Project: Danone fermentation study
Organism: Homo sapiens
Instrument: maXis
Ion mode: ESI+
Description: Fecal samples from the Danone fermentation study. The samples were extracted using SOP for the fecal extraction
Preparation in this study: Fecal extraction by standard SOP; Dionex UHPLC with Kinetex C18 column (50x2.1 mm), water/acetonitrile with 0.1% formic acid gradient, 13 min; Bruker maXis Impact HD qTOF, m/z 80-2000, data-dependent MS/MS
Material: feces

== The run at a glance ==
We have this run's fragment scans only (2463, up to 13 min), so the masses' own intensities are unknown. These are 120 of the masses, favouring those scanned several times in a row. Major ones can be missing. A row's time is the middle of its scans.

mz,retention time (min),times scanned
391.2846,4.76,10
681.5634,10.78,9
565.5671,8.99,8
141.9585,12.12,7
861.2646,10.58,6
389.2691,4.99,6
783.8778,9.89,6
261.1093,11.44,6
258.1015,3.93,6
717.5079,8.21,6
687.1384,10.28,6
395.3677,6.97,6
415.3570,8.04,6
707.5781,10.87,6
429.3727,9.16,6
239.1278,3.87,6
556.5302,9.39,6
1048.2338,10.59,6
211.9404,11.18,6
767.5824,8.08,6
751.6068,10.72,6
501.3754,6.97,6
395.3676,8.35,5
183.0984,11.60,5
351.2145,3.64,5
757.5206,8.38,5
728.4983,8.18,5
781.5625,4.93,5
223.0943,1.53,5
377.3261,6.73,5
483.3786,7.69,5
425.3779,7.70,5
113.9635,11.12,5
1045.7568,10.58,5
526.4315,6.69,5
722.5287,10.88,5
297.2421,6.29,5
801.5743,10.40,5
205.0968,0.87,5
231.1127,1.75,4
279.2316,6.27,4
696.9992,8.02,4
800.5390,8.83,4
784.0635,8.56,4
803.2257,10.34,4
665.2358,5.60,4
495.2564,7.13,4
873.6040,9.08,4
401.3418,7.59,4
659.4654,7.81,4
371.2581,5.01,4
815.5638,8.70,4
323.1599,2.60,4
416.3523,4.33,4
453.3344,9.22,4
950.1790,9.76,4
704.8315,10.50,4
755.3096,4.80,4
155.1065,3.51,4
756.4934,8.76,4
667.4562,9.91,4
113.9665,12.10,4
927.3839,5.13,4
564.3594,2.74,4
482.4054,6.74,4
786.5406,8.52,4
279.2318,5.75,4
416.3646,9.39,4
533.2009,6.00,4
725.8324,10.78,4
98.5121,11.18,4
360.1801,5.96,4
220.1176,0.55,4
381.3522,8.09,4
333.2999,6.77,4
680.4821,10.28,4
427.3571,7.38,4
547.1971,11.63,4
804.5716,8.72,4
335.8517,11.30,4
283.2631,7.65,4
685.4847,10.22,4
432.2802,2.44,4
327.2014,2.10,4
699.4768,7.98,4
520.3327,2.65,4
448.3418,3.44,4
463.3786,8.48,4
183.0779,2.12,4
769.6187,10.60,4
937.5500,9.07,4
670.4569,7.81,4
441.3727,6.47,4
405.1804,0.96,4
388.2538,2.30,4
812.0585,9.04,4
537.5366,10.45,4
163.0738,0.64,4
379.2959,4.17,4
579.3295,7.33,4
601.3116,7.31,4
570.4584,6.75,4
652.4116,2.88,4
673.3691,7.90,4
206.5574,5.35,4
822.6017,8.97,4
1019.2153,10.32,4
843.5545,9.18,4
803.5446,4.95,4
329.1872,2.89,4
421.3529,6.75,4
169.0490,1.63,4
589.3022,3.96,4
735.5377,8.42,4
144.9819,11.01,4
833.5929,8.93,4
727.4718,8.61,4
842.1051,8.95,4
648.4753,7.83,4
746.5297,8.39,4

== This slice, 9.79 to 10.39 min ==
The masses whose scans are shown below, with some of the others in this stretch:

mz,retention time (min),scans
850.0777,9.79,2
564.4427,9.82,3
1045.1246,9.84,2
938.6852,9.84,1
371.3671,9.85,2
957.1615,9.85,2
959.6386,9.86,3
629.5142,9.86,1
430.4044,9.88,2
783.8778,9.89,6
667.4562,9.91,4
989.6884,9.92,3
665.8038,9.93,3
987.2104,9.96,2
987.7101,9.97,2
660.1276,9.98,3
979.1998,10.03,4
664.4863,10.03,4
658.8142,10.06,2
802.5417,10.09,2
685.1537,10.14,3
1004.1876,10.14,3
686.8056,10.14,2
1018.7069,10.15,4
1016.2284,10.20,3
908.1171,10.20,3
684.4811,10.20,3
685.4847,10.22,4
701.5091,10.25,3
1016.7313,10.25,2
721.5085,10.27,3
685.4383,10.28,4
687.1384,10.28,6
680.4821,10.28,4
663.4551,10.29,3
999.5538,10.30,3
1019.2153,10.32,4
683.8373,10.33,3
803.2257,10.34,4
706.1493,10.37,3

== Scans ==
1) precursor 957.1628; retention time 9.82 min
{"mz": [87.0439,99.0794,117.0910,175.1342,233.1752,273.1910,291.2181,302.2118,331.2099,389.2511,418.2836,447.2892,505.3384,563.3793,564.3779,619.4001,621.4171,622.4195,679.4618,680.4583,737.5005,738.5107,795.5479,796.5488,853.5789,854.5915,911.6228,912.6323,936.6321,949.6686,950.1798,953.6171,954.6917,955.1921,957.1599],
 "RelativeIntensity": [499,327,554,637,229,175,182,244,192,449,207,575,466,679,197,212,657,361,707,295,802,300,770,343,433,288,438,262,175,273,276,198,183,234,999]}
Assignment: By mass alone: 117.0910 C6H13O2+, 87.0439 C4H7O2+.

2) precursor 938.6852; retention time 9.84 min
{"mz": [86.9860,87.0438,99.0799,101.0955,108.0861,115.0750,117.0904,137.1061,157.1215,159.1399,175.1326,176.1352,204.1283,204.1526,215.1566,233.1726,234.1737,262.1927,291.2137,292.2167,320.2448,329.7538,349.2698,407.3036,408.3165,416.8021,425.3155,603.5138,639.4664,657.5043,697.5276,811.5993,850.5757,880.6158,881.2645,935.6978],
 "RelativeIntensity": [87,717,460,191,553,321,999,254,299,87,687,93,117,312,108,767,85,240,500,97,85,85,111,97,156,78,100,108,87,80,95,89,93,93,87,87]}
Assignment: By mass alone: 115.0750 C6H11O2+, 87.0438 C4H7O2+.

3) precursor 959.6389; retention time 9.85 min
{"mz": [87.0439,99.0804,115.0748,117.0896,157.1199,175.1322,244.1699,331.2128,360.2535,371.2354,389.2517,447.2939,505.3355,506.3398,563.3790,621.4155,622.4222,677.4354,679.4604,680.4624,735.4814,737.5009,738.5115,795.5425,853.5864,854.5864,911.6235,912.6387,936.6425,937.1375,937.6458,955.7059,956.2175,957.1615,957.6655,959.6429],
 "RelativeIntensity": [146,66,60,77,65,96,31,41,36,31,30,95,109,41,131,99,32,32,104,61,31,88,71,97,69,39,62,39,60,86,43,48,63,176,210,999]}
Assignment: By mass alone: 99.0804 C6H11O+, 87.0439 C4H7O2+.

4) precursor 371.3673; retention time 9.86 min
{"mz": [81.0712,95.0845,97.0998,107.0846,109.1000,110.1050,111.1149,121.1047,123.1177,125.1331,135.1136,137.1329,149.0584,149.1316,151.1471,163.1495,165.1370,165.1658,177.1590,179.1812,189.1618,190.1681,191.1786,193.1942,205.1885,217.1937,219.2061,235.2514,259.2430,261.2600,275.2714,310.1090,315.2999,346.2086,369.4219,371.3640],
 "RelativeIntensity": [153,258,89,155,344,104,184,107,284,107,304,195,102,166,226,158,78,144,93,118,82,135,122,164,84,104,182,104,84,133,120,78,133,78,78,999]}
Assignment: By mass alone: 149.1316 C11H17+, 137.1329 C10H17+.

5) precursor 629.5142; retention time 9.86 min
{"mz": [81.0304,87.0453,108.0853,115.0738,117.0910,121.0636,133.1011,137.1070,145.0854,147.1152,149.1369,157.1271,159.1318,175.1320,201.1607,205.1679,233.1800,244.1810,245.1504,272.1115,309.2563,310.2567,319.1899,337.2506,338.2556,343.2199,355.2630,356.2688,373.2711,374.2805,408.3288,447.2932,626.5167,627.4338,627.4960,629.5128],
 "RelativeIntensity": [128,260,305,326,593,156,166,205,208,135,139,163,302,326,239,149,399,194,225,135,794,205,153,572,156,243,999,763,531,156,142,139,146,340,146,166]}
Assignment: Assigned ions: 355.2630 C24H35O2+, 309.2563 C23H33+. Composition C40H69O5+; not identified further.

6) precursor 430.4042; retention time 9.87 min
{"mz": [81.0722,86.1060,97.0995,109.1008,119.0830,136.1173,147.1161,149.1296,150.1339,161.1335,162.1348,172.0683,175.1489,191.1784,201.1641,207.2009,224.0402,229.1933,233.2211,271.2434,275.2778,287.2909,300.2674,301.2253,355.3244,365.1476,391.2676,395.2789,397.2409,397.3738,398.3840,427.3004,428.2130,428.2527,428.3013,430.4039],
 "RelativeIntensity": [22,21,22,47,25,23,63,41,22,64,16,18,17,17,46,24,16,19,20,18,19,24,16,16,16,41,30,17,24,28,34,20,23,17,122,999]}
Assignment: Fragments: 201.1641 C15H21+, 147.1161 C11H15+, 109.1008 C8H13+. Tentative composition C29H52NO+.

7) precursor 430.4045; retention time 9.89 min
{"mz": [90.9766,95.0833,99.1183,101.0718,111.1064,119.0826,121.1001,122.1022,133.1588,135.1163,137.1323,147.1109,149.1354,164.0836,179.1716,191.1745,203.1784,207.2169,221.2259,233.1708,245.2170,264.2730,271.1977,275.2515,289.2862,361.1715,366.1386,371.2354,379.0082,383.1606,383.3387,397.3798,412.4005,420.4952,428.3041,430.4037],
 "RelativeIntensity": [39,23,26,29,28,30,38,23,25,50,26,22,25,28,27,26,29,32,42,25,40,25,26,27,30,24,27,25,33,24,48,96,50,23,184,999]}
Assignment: Tentative composition C29H52NO+. This scan alone may not settle the call.

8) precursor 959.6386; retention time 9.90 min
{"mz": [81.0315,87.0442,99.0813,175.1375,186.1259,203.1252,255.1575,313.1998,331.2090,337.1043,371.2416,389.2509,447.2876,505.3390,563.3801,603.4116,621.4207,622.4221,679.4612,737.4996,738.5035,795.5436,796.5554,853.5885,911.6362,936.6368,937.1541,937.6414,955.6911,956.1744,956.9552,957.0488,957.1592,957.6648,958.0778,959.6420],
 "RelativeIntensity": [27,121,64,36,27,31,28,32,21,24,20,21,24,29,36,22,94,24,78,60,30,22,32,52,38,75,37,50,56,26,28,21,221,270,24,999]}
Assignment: Neutral losses: CH4S to 911.6362. By mass alone: 87.0442 C4H7O2+.

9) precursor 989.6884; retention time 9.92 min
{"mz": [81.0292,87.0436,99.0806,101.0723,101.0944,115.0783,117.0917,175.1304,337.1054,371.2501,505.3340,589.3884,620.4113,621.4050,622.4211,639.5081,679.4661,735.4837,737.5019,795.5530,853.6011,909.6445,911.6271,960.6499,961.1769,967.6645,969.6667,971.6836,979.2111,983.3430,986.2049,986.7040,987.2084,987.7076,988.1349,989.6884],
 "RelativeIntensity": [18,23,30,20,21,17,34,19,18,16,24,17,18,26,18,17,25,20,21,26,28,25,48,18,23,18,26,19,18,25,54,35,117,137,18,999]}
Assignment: By mass alone: 99.0806 C6H11O+, 87.0436 C4H7O2+.

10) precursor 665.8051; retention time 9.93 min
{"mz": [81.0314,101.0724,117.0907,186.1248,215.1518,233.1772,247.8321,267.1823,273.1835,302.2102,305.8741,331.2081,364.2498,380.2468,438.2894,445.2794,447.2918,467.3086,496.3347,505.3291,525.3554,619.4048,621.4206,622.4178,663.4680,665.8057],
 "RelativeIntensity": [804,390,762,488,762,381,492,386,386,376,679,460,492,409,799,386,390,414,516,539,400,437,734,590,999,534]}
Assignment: Reads as inorganic or metal-containing ion. This scan alone may not settle the call. Confidence 0.78.

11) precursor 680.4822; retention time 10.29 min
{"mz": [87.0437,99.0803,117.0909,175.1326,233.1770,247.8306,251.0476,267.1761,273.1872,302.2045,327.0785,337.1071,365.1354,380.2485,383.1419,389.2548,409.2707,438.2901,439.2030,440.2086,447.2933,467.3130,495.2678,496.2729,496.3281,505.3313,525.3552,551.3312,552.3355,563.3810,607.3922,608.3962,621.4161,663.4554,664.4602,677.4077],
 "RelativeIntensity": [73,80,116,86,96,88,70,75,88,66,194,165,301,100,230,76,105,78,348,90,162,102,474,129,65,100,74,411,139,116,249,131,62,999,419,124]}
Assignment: Assigned ions: 663.4554 C42H64O4P+, 607.3922 C38H56O4P+, 439.2030 C26H32O4P+, 99.0803 C6H11O+. [M+NH4]+ of C42H63O4P, probably Tris(2,4-di-tert-butylphenyl)phosphate, CC(C)(C)c1ccc(OP(=O)(Oc2ccc(C(C)(C)C)cc2C(C)(C)C)Oc2ccc(C(C)(C)C)cc2C(C)(C)C)c(C(C)(C)C)c1. Confidence 0.76.
Possible structures for C42H63O4P [M+NH4]+ (probability): 0.76 Tris(2,4-di-tert-butylphenyl)phosphate, CC(C)(C)c1ccc(OP(=O)(Oc2ccc(C(C)(C)C)cc2C(C)(C)C)Oc2ccc(C(C)(C)C)cc2C(C)(C)C)c(C(C)(C)C)c1 | 0.24 none of these

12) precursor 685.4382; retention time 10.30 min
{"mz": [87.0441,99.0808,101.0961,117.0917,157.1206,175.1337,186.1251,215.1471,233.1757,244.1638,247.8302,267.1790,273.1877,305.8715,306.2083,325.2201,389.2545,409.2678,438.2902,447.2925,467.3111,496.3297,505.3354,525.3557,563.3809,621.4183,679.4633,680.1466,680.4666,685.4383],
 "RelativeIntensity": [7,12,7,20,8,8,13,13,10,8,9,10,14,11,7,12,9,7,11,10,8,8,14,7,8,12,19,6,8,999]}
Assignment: Elutes with scan 11, and together they fit one molecule, C42H63O4P, as [M+NH4]+ there and [M+Na]+ here. That would make the ion C42H63NaO4P+.

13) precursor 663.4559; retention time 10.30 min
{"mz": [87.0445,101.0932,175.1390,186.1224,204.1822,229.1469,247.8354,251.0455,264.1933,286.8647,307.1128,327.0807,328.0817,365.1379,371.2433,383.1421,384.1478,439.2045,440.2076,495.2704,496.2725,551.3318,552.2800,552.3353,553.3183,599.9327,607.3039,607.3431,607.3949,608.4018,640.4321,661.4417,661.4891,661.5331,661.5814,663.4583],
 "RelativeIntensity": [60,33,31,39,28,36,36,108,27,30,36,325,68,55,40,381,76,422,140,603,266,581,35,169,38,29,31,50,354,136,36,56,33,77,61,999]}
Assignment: Elutes with scan 11, and together they fit one molecule, C42H63O4P, as [M+NH4]+ there and [M+H]+ here. Going by this scan only: Candidate ion formulas, none certain: C33H69NaO9P+, score 0.09. By mass alone: 87.0445 C4H7O2+.

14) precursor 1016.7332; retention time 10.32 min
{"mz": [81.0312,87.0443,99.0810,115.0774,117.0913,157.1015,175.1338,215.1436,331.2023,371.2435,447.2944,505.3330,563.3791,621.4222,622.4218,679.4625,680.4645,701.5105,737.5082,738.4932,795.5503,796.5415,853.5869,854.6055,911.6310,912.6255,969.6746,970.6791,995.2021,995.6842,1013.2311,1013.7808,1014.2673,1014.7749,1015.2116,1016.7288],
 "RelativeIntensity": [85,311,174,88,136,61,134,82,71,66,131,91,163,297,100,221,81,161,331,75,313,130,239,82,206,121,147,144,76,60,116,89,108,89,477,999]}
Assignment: By mass alone: 157.1015 C12H13+, 117.0913 C6H13O2+, 87.0443 C4H7O2+.

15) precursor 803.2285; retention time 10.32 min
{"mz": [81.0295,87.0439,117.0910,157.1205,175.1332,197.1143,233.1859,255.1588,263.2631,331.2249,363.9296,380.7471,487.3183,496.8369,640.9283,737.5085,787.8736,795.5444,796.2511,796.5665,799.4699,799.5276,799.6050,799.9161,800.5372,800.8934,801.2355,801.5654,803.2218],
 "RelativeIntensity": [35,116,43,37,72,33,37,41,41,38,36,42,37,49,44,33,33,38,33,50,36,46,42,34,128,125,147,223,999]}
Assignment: By mass alone: 117.0910 C6H13O2+, 87.0439 C4H7O2+.

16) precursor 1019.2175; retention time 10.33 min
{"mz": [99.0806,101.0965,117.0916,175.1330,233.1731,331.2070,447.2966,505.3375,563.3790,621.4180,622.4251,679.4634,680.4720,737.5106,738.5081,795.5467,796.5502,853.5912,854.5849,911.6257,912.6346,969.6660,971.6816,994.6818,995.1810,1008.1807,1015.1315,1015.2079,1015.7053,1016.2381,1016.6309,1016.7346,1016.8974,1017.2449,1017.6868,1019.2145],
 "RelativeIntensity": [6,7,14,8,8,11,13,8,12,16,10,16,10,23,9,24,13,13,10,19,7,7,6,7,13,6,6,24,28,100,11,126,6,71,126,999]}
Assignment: By mass alone: 101.0965 C6H13O+, 99.0806 C6H11O+.

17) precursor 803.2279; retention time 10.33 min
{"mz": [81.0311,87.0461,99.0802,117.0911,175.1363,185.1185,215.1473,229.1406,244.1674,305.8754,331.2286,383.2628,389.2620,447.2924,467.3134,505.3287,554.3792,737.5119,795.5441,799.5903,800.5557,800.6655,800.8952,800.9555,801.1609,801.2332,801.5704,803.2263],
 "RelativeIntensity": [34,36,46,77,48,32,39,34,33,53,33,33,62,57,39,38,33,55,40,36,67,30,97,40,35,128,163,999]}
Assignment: By mass alone: 117.0911 C6H13O2+, 99.0802 C6H11O+.

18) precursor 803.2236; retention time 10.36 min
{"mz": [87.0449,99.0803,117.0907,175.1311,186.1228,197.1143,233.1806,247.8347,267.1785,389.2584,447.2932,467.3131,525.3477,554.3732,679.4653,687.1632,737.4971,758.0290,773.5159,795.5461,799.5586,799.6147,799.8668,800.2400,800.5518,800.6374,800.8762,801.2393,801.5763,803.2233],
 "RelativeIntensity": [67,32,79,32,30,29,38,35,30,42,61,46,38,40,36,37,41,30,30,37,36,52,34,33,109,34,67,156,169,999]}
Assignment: By mass alone: 117.0907 C6H13O2+, 99.0803 C6H11O+.

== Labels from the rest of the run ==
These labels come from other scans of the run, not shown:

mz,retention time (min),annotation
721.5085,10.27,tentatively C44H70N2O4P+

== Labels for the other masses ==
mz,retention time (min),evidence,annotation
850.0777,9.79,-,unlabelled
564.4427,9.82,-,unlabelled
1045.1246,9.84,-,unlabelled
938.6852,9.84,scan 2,unlabelled
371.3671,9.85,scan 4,unlabelled
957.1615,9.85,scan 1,unlabelled
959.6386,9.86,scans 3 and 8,unlabelled
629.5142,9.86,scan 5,probably C40H69O5+
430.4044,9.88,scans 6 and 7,tentatively C29H52NO+
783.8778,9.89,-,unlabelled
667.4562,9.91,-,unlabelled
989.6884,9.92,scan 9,unlabelled
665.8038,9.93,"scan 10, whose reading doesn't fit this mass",unlabelled
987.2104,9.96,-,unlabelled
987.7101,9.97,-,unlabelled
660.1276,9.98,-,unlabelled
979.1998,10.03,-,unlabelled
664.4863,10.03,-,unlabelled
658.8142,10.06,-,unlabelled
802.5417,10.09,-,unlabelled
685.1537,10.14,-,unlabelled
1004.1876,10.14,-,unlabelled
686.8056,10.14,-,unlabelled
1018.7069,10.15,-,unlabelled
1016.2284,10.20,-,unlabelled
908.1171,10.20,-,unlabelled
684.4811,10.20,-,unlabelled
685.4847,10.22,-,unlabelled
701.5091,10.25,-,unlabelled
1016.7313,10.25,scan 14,unlabelled
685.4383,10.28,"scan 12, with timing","probably [M+Na]+ of the molecule that gives 680.4821 (likely Tris(2,4-di-tert-butylphenyl)phosphate), usually a lab contaminant"
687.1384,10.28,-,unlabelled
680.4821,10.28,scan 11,"likely Tris(2,4-di-tert-butylphenyl)phosphate, C42H63O4P [M+NH4]+, usually a lab contaminant"
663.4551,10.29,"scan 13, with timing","probably [M+H]+ of the molecule that gives 680.4821 (likely Tris(2,4-di-tert-butylphenyl)phosphate), usually a lab contaminant"
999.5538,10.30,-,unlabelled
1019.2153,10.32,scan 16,unlabelled
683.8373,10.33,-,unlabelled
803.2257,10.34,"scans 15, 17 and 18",unlabelled
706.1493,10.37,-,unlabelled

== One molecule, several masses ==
- At 10.28 min, 3 masses probably come from one molecule, likely Tris(2,4-di-tert-butylphenyl)phosphate (C42H63O4P), usually a lab contaminant: 680.4821 [M+NH4]+, 663.4551 [M+H]+ and 685.4383 [M+Na]+.